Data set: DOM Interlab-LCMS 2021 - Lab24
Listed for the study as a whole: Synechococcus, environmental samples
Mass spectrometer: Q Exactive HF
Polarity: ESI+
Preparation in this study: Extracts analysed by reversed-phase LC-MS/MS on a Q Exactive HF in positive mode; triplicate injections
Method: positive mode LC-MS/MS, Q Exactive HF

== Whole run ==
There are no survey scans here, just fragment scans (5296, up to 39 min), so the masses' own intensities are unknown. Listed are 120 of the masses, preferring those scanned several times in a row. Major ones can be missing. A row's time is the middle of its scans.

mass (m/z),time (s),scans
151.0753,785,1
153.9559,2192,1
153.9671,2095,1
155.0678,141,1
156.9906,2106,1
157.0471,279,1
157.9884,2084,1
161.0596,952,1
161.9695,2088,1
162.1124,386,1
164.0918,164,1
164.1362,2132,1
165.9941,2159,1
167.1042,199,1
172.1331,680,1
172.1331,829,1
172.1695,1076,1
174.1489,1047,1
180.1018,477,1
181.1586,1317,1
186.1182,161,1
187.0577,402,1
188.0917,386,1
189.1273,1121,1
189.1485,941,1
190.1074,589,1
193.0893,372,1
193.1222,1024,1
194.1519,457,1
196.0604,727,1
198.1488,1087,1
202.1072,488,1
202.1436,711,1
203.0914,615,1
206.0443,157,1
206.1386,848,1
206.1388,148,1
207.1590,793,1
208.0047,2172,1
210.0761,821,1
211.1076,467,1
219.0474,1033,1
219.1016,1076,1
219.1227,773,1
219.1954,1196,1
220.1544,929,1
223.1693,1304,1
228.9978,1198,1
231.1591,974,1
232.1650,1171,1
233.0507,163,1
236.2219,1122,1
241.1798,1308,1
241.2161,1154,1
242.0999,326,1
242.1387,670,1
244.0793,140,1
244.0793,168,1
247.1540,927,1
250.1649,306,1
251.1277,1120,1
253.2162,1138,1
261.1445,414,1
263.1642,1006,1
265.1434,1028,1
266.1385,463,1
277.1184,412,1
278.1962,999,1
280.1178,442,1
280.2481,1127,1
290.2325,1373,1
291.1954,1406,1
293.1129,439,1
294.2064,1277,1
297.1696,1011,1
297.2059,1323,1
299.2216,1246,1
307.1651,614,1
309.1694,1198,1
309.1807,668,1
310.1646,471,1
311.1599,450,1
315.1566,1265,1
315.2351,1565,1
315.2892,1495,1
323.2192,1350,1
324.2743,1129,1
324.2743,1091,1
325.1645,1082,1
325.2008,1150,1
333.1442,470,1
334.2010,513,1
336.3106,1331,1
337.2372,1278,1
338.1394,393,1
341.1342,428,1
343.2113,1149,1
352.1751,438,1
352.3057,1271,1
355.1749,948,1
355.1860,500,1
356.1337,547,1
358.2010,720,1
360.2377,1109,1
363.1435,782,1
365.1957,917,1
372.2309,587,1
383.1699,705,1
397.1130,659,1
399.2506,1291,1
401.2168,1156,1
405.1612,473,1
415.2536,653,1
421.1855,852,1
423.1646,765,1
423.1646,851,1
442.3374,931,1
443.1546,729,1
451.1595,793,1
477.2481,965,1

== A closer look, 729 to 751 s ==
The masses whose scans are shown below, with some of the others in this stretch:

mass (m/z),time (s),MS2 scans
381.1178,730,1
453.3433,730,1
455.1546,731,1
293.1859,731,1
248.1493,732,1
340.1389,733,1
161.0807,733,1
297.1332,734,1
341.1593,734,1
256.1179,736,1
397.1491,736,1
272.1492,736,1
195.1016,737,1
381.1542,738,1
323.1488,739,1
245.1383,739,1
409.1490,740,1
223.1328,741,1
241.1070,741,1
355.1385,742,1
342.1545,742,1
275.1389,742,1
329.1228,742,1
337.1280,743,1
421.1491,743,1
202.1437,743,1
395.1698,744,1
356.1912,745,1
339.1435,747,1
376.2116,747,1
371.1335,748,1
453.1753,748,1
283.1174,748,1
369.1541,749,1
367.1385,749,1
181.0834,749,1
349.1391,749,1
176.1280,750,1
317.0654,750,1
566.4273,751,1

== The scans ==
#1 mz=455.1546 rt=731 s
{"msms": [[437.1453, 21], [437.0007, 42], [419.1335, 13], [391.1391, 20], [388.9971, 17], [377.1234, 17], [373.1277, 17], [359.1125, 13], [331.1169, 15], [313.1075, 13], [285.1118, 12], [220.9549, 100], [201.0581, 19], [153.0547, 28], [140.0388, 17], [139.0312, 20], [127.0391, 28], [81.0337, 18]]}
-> Best ion formula, uncertain: C21H27O11+. Another ion of the same compound would help confirm this. (p = 0.71).
Peak formulas, by exact mass:
81.0337 = C5H5O+
127.0391 = C6H7O3+
153.0547 = C8H9O3+
285.1118 = C17H17O4+
313.1075 = C18H17O5+
331.1169 = C18H19O6+
359.1125 = C19H19O7+
373.1277 = C20H21O7+
377.1234 = C19H21O8+ loss of C2H6O3
391.1391 = C20H23O8+ loss of CH2O2 + H2O
419.1335 = C21H23O9+ loss of 2 H2O
437.1453 = C21H25O10+ loss of H2O

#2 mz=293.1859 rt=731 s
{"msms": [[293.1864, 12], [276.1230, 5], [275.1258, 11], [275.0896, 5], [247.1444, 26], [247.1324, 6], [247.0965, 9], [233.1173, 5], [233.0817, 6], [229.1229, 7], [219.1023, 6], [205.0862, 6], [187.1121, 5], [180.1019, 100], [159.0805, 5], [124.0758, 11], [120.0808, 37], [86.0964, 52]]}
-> Tentatively COC(=O)C(Cc1ccccc1)NC(=O)C(N)CC(C)C or a related isomer (C16H24N2O3, [M+H]+). (p = 0.52). Likely class: Carboxylic acids and derivatives.
Candidates for C16H24N2O3 [M+H]+, with the chance of each:
COC(=O)C(Cc1ccccc1)NC(=O)C(N)CC(C)C: 39%
something else: 61%
Peak formulas, by exact mass:
86.0964 = C5H12N+
120.0808 = C8H10N+
124.0758 = C7H10NO+
159.0805 = C11H11O+
180.1019 = C10H14NO2+
187.1121 = C13H15O+
205.0862 = C12H13O3+ loss of C4H12N2
219.1023 = C13H15O3+ loss of C3H10N2
229.1229 = C15H17O2+
233.1173 = C14H17O3+ loss of C2H8N2
247.1324 = C15H19O3+ loss of CH6N2
247.1444 = C14H19N2O2+ loss of C2H6O
293.1864 = precursor

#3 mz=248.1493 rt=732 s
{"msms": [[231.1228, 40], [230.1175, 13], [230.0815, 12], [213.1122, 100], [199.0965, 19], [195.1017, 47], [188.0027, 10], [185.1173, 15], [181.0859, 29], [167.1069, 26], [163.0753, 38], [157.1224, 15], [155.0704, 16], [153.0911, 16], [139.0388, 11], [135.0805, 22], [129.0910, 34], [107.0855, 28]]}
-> Likely formula C11H18O5 ([M+NH4]+, ion C11H22NO5+). (p = 0.97).
Peak formulas, by exact mass:
107.0855 = C8H11+
129.0910 = C7H13O2+
135.0805 = C9H11O+
153.0911 = C9H13O2+
155.0704 = C8H11O3+
157.1224 = C9H17O2+ loss of C2H5NO3
163.0753 = C10H11O2+
167.1069 = C10H15O2+
181.0859 = C10H13O3+
185.1173 = C10H17O3+ loss of CH5NO2
195.1017 = C11H15O3+ loss of 2 H2O + NH3
199.0965 = C10H15O4+
213.1122 = C11H17O4+ loss of H2O + NH3
231.1228 = C11H19O5+ loss of NH3

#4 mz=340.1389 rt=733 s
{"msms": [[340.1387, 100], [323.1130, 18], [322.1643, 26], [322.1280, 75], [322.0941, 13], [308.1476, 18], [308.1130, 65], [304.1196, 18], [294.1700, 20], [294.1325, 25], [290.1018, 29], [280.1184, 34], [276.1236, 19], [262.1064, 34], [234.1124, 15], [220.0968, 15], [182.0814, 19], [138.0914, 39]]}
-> Likely formula C16H21NO7 ([M+H]+, ion C16H22NO7+). (p = 0.84).
Peak formulas, by exact mass:
138.0914 = C8H12NO+
182.0814 = C9H12NO3+
220.0968 = C12H14NO3+
234.1124 = C13H16NO3+
276.1236 = C15H18NO4+ loss of CH2O2 + H2O
280.1184 = C14H18NO5+ loss of C2H4O2
290.1018 = C15H16NO5+
308.1130 = C15H18NO6+ loss of CH4O
322.1280 = C16H20NO6+ loss of H2O
323.1130 = C16H19O7+ loss of NH3
340.1387 = precursor

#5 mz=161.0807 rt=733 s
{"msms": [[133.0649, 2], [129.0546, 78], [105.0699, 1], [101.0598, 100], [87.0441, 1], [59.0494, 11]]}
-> Likely formula C7H12O4 ([M+H]+, ion C7H13O4+). (p = 0.98).
Candidates for C7H12O4 [M+H]+, with the chance of each:
Dimethyl glutarate, COC(=O)CCCC(=O)OC: 37%
Methyl hexanedioate, COC(=O)CCCCC(=O)O: 4%
dimethyl 2-methylbutanedioate, COC(=O)CC(C)C(=O)OC: 3%
something else: 56%
Peak formulas, by exact mass:
59.0494 = C3H7O+
101.0598 = C5H9O2+ loss of C2H4O2
129.0546 = C6H9O3+ loss of CH4O

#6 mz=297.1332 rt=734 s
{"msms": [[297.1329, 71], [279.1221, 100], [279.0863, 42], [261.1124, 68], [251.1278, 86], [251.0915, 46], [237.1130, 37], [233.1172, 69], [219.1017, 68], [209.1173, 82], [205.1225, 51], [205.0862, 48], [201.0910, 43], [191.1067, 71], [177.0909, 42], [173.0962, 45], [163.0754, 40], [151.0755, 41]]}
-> Likely formula C15H20O6 ([M+H]+, ion C15H21O6+). (p = 0.94).
Peak formulas, by exact mass:
151.0755 = C9H11O2+
163.0754 = C10H11O2+
173.0962 = C12H13O+
177.0909 = C11H13O2+
191.1067 = C12H15O2+
201.0910 = C13H13O2+
205.0862 = C12H13O3+ loss of C3H8O3
205.1225 = C13H17O2+ loss of C2H4O4
209.1173 = C12H17O3+ loss of C3H4O3
219.1017 = C13H15O3+ loss of C2H6O3
233.1172 = C14H17O3+ loss of CH2O2 + H2O
237.1130 = C13H17O4+ loss of C2H4O2
251.0915 = C13H15O5+ loss of C2H6O
251.1278 = C14H19O4+ loss of CH2O2
261.1124 = C15H17O4+ loss of 2 H2O
279.1221 = C15H19O5+ loss of H2O
297.1329 = precursor

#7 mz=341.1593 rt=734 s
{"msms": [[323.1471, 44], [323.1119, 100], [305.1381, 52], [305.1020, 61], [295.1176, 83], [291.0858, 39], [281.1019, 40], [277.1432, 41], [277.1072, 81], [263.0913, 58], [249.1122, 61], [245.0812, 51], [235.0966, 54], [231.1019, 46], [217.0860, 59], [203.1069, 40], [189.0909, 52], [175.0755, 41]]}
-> Likely formula C17H24O7 ([M+H]+, ion C17H25O7+). (p = 0.89).
Peak formulas, by exact mass:
175.0755 = C11H11O2+
189.0909 = C12H13O2+
203.1069 = C13H15O2+
231.1019 = C14H15O3+
235.0966 = C13H15O4+
245.0812 = C14H13O4+
249.1122 = C14H17O4+ loss of C3H8O3
263.0913 = C14H15O5+
277.1072 = C15H17O5+
277.1432 = C16H21O4+ loss of CH2O2 + H2O
281.1019 = C14H17O6+ loss of C3H8O
295.1176 = C15H19O6+ loss of C2H6O
305.1381 = C17H21O5+ loss of 2 H2O

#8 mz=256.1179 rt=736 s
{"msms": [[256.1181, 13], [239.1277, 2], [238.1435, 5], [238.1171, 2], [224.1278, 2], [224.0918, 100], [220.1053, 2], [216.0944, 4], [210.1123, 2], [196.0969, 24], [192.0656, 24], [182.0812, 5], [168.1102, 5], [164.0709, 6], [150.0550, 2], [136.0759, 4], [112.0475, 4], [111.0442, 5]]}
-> Likely formula C12H17NO5 ([M+H]+, ion C12H18NO5+). (p = 0.93).
Candidates for C12H17NO5 [M+H]+, with the chance of each:
COC(=O)CCC1(C)C=C(CC(=O)OC)NC1=O: 8%
COC(=O)C=C1CNC(=O)C1(C)CCC(=O)OC: 6%
COC(=O)CCC1C(=O)NC2(C)OC(=O)CC12C: 4%
something else: 82%
Peak formulas, by exact mass:
111.0442 = C6H7O2+
164.0709 = C9H10NO2+ loss of C3H8O3
182.0812 = C9H12NO3+ loss of C3H6O2
192.0656 = C10H10NO3+
196.0969 = C10H14NO3+ loss of C2H4O2
224.0918 = C11H14NO4+ loss of CH4O
256.1181 = precursor

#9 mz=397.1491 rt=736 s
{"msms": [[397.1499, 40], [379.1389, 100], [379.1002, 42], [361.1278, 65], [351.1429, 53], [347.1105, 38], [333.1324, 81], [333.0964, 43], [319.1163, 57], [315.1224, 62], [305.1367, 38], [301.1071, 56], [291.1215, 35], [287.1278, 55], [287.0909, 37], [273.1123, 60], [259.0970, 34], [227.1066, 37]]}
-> Likely formula C19H24O9 ([M+H]+, ion C19H25O9+). (p = 0.95).
Peak formulas, by exact mass:
227.1066 = C15H15O2+
259.0970 = C15H15O4+
273.1123 = C16H17O4+
287.0909 = C16H15O5+
287.1278 = C17H19O4+
301.1071 = C17H17O5+
315.1224 = C18H19O5+
333.0964 = C17H17O7+
361.1278 = C19H21O7+ loss of 2 H2O
379.1389 = C19H23O8+ loss of H2O
397.1499 = precursor

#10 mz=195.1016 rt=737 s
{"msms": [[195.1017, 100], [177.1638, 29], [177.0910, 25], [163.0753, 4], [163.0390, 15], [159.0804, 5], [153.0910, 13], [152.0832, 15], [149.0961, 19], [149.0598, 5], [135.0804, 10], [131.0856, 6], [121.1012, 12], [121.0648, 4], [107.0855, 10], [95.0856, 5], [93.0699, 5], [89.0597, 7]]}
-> The ion is C11H15O3+. (p = 1.00).
Peak formulas, by exact mass:
93.0699 = C7H9+
95.0856 = C7H11+
107.0855 = C8H11+ loss of C3H4O3
121.0648 = C8H9O+ loss of C3H6O2
121.1012 = C9H13+ loss of C2H2O3
131.0856 = C10H11+ loss of CH2O2 + H2O
135.0804 = C9H11O+ loss of C2H4O2
149.0598 = C9H9O2+ loss of C2H6O
149.0961 = C10H13O+ loss of CH2O2
152.0832 = C9H12O2+•
153.0910 = C9H13O2+ loss of C2H2O
159.0804 = C11H11O+ loss of 2 H2O
163.0753 = C10H11O2+ loss of CH4O
177.0910 = C11H13O2+ loss of H2O
195.1017 = precursor

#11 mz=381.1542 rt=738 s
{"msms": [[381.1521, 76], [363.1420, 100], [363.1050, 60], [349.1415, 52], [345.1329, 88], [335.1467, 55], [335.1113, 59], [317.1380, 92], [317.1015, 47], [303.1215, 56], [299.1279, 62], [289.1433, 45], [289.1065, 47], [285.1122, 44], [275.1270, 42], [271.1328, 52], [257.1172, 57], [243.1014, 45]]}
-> Losses from the precursor: 2 H2O to 345.1329, CH2O2 + H2O to 317.1380.

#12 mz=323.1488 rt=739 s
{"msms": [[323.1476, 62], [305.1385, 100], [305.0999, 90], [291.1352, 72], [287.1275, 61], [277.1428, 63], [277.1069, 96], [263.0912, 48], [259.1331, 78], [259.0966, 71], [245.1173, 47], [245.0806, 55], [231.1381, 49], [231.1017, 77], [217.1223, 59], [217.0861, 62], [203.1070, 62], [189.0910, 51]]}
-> Likely formula C17H22O6 ([M+H]+, ion C17H23O6+). (p = 0.89).
Peak formulas, by exact mass:
189.0910 = C12H13O2+
203.1070 = C13H15O2+
217.0861 = C13H13O3+
217.1223 = C14H17O2+
231.1017 = C14H15O3+ loss of C3H8O3
231.1381 = C15H19O2+ loss of C2H4O4
245.0806 = C14H13O4+
245.1173 = C15H17O3+ loss of C2H6O3
259.0966 = C15H15O4+
259.1331 = C16H19O3+ loss of CH2O2 + H2O
263.0912 = C14H15O5+ loss of C3H8O
277.1069 = C15H17O5+ loss of C2H6O
277.1428 = C16H21O4+ loss of CH2O2
287.1275 = C17H19O4+ loss of 2 H2O
305.1385 = C17H21O5+ loss of H2O
323.1476 = precursor

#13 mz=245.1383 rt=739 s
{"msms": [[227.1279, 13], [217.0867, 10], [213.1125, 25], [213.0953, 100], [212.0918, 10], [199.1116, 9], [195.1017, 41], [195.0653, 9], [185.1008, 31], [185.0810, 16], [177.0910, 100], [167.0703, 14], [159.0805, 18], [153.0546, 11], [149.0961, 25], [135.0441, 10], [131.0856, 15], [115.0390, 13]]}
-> Likely formula C12H20O5 ([M+H]+, ion C12H21O5+). (p = 0.84).
Peak formulas, by exact mass:
115.0390 = C5H7O3+
131.0856 = C10H11+
149.0961 = C10H13O+
159.0805 = C11H11O+
167.0703 = C9H11O3+
177.0910 = C11H13O2+
185.0810 = C9H13O4+ loss of C3H8O
195.1017 = C11H15O3+
213.1125 = C11H17O4+ loss of CH4O
227.1279 = C12H19O4+ loss of H2O

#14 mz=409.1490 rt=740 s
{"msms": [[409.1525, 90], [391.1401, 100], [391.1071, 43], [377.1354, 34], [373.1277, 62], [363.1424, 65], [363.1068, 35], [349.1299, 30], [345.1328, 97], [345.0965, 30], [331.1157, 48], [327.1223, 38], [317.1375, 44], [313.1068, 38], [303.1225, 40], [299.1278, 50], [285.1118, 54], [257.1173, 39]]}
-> Losses from the precursor: 2 H2O to 373.1277, C2H6O to 363.1068, CH2O2 + H2O to 345.1328.

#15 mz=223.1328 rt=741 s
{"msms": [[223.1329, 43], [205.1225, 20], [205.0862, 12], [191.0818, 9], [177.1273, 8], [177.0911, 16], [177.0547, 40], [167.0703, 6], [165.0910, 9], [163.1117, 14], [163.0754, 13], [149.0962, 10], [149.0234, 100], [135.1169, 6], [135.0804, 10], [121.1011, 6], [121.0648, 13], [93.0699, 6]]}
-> Likely formula C13H18O3 ([M+H]+, ion C13H19O3+).

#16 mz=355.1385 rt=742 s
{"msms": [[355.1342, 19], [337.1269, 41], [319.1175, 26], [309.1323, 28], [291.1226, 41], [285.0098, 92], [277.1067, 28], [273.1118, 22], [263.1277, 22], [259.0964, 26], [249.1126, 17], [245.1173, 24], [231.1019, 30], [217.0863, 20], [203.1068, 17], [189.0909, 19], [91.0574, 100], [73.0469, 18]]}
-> Likely formula C17H22O8 ([M+H]+, ion C17H23O8+). (p = 0.92).
Peak formulas, by exact mass:
189.0909 = C12H13O2+
203.1068 = C13H15O2+
217.0863 = C13H13O3+
231.1019 = C14H15O3+
245.1173 = C15H17O3+
249.1126 = C14H17O4+
259.0964 = C15H15O4+
263.1277 = C15H19O4+ loss of C2H4O4
273.1118 = C16H17O4+
277.1067 = C15H17O5+ loss of C2H6O3
291.1226 = C16H19O5+ loss of CH2O2 + H2O
319.1175 = C17H19O6+ loss of 2 H2O

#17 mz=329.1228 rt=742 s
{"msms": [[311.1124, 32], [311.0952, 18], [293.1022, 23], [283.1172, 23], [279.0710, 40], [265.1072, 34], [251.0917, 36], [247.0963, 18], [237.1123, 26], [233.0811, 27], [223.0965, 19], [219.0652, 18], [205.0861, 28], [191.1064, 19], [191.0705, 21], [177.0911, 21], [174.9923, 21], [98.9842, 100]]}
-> Likely formula C15H20O8 ([M+H]+, ion C15H21O8+). (p = 0.93).
Peak formulas, by exact mass:
177.0911 = C11H13O2+
191.0705 = C11H11O3+
191.1064 = C12H15O2+
205.0861 = C12H13O3+
219.0652 = C12H11O4+
223.0965 = C12H15O4+
233.0811 = C13H13O4+
237.1123 = C13H17O4+ loss of C2H4O4
247.0963 = C14H15O4+
251.0917 = C13H15O5+ loss of C2H6O3
265.1072 = C14H17O5+ loss of CH2O2 + H2O
283.1172 = C14H19O6+ loss of CH2O2
293.1022 = C15H17O6+ loss of 2 H2O
311.1124 = C15H19O7+ loss of H2O

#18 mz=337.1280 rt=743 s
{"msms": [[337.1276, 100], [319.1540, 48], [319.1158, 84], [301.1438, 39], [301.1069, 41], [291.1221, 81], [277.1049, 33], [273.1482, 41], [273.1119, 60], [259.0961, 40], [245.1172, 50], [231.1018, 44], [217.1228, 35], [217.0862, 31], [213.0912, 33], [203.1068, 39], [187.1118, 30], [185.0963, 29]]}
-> Best ion formula, uncertain: C17H21O7+. (p = 0.67).
Peak formulas, by exact mass:
185.0963 = C13H13O+
187.1118 = C13H15O+
203.1068 = C13H15O2+
213.0912 = C14H13O2+
217.0862 = C13H13O3+
217.1228 = C14H17O2+
231.1018 = C14H15O3+
245.1172 = C15H17O3+ loss of C2H4O4
259.0961 = C15H15O4+ loss of C2H6O3
273.1119 = C16H17O4+ loss of CH2O2 + H2O
291.1221 = C16H19O5+ loss of CH2O2
301.1069 = C17H17O5+ loss of 2 H2O
337.1276 = precursor

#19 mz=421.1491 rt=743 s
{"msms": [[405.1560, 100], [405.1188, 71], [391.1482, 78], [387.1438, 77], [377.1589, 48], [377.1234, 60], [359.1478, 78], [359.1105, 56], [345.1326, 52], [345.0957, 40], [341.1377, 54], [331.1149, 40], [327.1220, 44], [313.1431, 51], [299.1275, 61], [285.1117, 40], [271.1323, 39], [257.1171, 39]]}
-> Best ion formula, uncertain: C21H25O9+. (p = 0.72).
Peak formulas, by exact mass:
257.1171 = C16H17O3+
271.1323 = C17H19O3+
285.1117 = C17H17O4+
299.1275 = C18H19O4+
313.1431 = C19H21O4+
327.1220 = C19H19O5+ loss of C2H6O4
341.1377 = C20H21O5+ loss of CH4O4
345.1326 = C19H21O6+ loss of C2H4O3
377.1234 = C19H21O8+ loss of C2H4O
377.1589 = C20H25O7+ loss of CO2
405.1188 = C20H21O9+ loss of CH4

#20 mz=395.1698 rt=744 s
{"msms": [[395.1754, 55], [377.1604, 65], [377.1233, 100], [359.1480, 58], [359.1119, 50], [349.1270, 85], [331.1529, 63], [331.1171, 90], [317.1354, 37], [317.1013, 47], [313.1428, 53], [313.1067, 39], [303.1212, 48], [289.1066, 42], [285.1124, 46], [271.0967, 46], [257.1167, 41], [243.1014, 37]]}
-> Losses from the precursor: H2O to 377.1604, 2 H2O to 359.1480, C2H6O to 349.1270, CH2O2 + H2O to 331.1529.

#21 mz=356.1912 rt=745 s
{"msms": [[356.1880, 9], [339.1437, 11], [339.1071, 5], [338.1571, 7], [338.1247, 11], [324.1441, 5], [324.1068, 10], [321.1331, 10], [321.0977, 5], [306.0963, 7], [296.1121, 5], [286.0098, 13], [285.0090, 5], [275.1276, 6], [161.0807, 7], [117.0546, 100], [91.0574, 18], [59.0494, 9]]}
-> Tentatively COC(=O)COCCOCCOCCOCCOCC(=O)OC or a related isomer (C14H26O9, [M+NH4]+). (p = 0.50).
Candidates for C14H26O9 [M+NH4]+, with the chance of each:
COC(=O)COCCOCCOCCOCCOCC(=O)OC: 22%
O=C(O)CCOCCOCCOCCOCCOCCC(=O)O: 9%
something else: 69%
Peak formulas, by exact mass:
59.0494 = C3H7O+
117.0546 = C5H9O3+
161.0807 = C7H13O4+
356.1880 = precursor

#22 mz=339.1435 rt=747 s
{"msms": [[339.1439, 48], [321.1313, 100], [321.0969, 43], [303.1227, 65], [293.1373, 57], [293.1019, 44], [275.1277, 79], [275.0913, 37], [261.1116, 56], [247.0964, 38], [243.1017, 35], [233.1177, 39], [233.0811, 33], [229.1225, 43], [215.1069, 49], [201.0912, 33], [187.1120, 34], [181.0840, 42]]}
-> Likely formula C17H22O7 ([M+H]+, ion C17H23O7+). (p = 0.97).
Peak formulas, by exact mass:
187.1120 = C13H15O+
201.0912 = C13H13O2+
215.1069 = C14H15O2+
229.1225 = C15H17O2+
233.0811 = C13H13O4+
233.1177 = C14H17O3+
243.1017 = C15H15O3+
247.0964 = C14H15O4+ loss of C3H8O3
261.1116 = C15H17O4+ loss of C2H6O3
275.0913 = C15H15O5+
275.1277 = C16H19O4+ loss of CH2O2 + H2O
293.1019 = C15H17O6+ loss of C2H6O
303.1227 = C17H19O5+ loss of 2 H2O
339.1439 = precursor

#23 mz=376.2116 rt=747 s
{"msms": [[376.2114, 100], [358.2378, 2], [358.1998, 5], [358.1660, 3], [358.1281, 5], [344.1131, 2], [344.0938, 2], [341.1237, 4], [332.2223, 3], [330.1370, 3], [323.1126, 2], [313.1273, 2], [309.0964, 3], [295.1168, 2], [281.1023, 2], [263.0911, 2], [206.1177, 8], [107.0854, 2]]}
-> The ion is C21H30NO5+. A better scan would help confirm this.

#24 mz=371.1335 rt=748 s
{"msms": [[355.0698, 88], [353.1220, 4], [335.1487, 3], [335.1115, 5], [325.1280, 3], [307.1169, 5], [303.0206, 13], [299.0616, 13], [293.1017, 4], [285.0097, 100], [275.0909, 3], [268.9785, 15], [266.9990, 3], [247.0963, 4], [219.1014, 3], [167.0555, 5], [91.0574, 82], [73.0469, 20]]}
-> Likely siloxane background ion. (p = 0.95)

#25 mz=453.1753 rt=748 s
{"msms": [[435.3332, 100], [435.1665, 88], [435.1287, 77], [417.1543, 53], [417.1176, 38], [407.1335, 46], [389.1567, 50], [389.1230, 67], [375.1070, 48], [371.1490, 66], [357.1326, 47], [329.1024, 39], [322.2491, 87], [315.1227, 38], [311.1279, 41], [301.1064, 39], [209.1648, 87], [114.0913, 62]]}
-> Likely formula C22H28O10 ([M+H]+, ion C22H29O10+). A better scan would help confirm this. (p = 0.76).
Peak formulas, by exact mass:
301.1064 = C17H17O5+
311.1279 = C19H19O4+
315.1227 = C18H19O5+
357.1326 = C20H21O6+
371.1490 = C21H23O6+
375.1070 = C19H19O8+
389.1230 = C20H21O8+
407.1335 = C20H23O9+ loss of C2H6O
417.1543 = C22H25O8+ loss of 2 H2O
435.1665 = C22H27O9+ loss of H2O

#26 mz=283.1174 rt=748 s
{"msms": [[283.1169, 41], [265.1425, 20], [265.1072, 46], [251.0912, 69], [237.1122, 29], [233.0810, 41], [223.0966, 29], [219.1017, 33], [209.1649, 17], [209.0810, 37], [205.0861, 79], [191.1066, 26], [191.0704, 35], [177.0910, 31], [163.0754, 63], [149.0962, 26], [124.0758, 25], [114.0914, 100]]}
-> The ion is C14H19O6+. (p = 0.96).
Peak formulas, by exact mass:
149.0962 = C10H13O+
163.0754 = C10H11O2+
177.0910 = C11H13O2+
191.0704 = C11H11O3+ loss of C3H8O3
191.1066 = C12H15O2+ loss of C2H4O4
205.0861 = C12H13O3+ loss of C2H6O3
209.0810 = C11H13O4+ loss of C3H6O2
219.1017 = C13H15O3+ loss of CH2O2 + H2O
223.0966 = C12H15O4+ loss of C2H4O2
233.0810 = C13H13O4+
237.1122 = C13H17O4+ loss of CH2O2
251.0912 = C13H15O5+ loss of CH4O
265.1072 = C14H17O5+ loss of H2O
283.1169 = precursor

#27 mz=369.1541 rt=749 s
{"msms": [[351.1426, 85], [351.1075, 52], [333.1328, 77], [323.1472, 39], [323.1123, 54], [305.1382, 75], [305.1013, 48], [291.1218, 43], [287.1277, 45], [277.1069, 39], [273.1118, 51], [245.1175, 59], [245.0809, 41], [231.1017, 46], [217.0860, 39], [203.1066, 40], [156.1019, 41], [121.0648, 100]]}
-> Likely formula C18H24O8 ([M+H]+, ion C18H25O8+). (p = 0.87).
Peak formulas, by exact mass:
121.0648 = C8H9O+
203.1066 = C13H15O2+
217.0860 = C13H13O3+
231.1017 = C14H15O3+
245.1175 = C15H17O3+
273.1118 = C16H17O4+
277.1069 = C15H17O5+ loss of C3H8O3
287.1277 = C17H19O4+
305.1013 = C16H17O6+
305.1382 = C17H21O5+ loss of CH2O2 + H2O
323.1123 = C16H19O7+ loss of C2H6O
333.1328 = C18H21O6+ loss of 2 H2O

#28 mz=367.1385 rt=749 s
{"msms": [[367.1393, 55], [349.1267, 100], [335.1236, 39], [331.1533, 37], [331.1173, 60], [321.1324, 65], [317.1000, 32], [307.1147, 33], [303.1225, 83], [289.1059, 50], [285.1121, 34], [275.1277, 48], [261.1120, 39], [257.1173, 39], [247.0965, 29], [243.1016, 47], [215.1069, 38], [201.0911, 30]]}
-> Likely formula C18H22O8 ([M+H]+, ion C18H23O8+). (p = 0.95).
Peak formulas, by exact mass:
201.0911 = C13H13O2+
215.1069 = C14H15O2+
243.1016 = C15H15O3+
247.0965 = C14H15O4+
257.1173 = C16H17O3+
261.1120 = C15H17O4+
275.1277 = C16H19O4+ loss of C2H4O4
285.1121 = C17H17O4+
303.1225 = C17H19O5+ loss of CH2O2 + H2O
331.1173 = C18H19O6+ loss of 2 H2O
367.1393 = precursor

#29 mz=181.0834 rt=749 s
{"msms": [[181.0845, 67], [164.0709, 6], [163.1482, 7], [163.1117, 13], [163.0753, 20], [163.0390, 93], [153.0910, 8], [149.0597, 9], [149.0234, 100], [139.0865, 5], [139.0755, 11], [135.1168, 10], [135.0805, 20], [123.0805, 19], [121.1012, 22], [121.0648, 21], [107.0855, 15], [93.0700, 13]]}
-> Best ion formula, uncertain: C8H14NaO3+. The call may need more than this one scan.

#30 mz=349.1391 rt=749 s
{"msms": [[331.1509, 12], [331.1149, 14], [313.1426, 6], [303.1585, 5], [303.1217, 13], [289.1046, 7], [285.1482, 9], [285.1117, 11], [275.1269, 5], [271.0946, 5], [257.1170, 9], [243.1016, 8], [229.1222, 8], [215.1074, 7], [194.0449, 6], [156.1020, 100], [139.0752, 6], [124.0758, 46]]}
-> Likely formula C17H20N2O6 ([M+H]+, ion C17H21N2O6+). (p = 0.87).
Peak formulas, by exact mass:
124.0758 = C7H10NO+
139.0752 = C8H11O2+
156.1020 = C8H14NO2+
194.0449 = C9H8NO4+
215.1074 = C14H15O2+
229.1222 = C15H17O2+
243.1016 = C15H15O3+
257.1170 = C16H17O3+ loss of CH4N2O3

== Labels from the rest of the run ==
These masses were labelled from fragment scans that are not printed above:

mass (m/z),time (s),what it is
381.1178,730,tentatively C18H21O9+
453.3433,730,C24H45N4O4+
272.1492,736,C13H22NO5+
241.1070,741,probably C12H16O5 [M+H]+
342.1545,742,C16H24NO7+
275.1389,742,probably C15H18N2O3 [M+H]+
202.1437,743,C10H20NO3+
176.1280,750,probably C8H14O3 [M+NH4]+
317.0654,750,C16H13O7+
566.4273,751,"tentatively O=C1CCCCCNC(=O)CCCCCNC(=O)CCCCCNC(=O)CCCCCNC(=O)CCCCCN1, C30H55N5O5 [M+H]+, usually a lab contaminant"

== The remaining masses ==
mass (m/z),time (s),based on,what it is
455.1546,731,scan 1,tentatively C21H27O11+
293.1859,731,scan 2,"tentatively COC(=O)C(Cc1ccccc1)NC(=O)C(N)CC(C)C or an isomer, C16H24N2O3 [M+H]+"
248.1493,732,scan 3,probably C11H18O5 [M+NH4]+
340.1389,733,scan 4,probably C16H21NO7 [M+H]+
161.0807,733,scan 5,probably C7H12O4 [M+H]+
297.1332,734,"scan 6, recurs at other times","probably C15H20O6 [M+H]+ (perhaps background, or a peak's tail)"
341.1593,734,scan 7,probably C17H24O7 [M+H]+
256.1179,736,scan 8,probably C12H17NO5 [M+H]+
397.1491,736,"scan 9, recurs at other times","probably C19H24O9 [M+H]+ (perhaps background, or a peak's tail)"
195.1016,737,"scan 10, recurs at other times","C11H15O3+ (perhaps background, or a peak's tail)"
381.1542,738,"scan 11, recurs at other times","unassigned (perhaps background, or a peak's tail)"
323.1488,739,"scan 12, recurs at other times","probably C17H22O6 [M+H]+ (perhaps background, or a peak's tail)"
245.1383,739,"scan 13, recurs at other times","probably C12H20O5 [M+H]+ (perhaps background, or a peak's tail)"
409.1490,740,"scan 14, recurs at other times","unassigned (perhaps background, or a peak's tail)"
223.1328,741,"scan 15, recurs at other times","probably C13H18O3 [M+H]+ (perhaps background, or a peak's tail)"
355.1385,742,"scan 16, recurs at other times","probably C17H22O8 [M+H]+ (perhaps background, or a peak's tail)"
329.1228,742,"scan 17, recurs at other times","probably C15H20O8 [M+H]+ (perhaps background, or a peak's tail)"
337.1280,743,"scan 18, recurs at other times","tentatively C17H21O7+ (perhaps background, or a peak's tail)"
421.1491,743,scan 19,tentatively C21H25O9+
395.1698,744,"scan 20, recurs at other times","unassigned (perhaps background, or a peak's tail)"
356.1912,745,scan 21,"tentatively COC(=O)COCCOCCOCCOCCOCC(=O)OC or an isomer, C14H26O9 [M+NH4]+, usually a lab contaminant"
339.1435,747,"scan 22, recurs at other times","probably C17H22O7 [M+H]+ (perhaps background, or a peak's tail)"
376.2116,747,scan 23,probably C21H30NO5+
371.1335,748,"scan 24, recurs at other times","probably a siloxane background ion (perhaps background, or a peak's tail)"
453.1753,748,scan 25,probably C22H28O10 [M+H]+
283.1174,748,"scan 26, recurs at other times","C14H19O6+ (perhaps background, or a peak's tail)"
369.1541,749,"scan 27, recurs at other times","probably C18H24O8 [M+H]+ (perhaps background, or a peak's tail)"
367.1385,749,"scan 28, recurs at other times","probably C18H22O8 [M+H]+ (perhaps background, or a peak's tail)"
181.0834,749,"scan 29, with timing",probably [M+Na]+ of the molecule that gives 176.1280 (C8H14O3)
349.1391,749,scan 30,probably C17H20N2O6 [M+H]+

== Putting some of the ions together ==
- At 750 s, 2 masses probably come from one molecule, C8H14O3: 176.1280 [M+NH4]+ and 181.0834 [M+Na]+.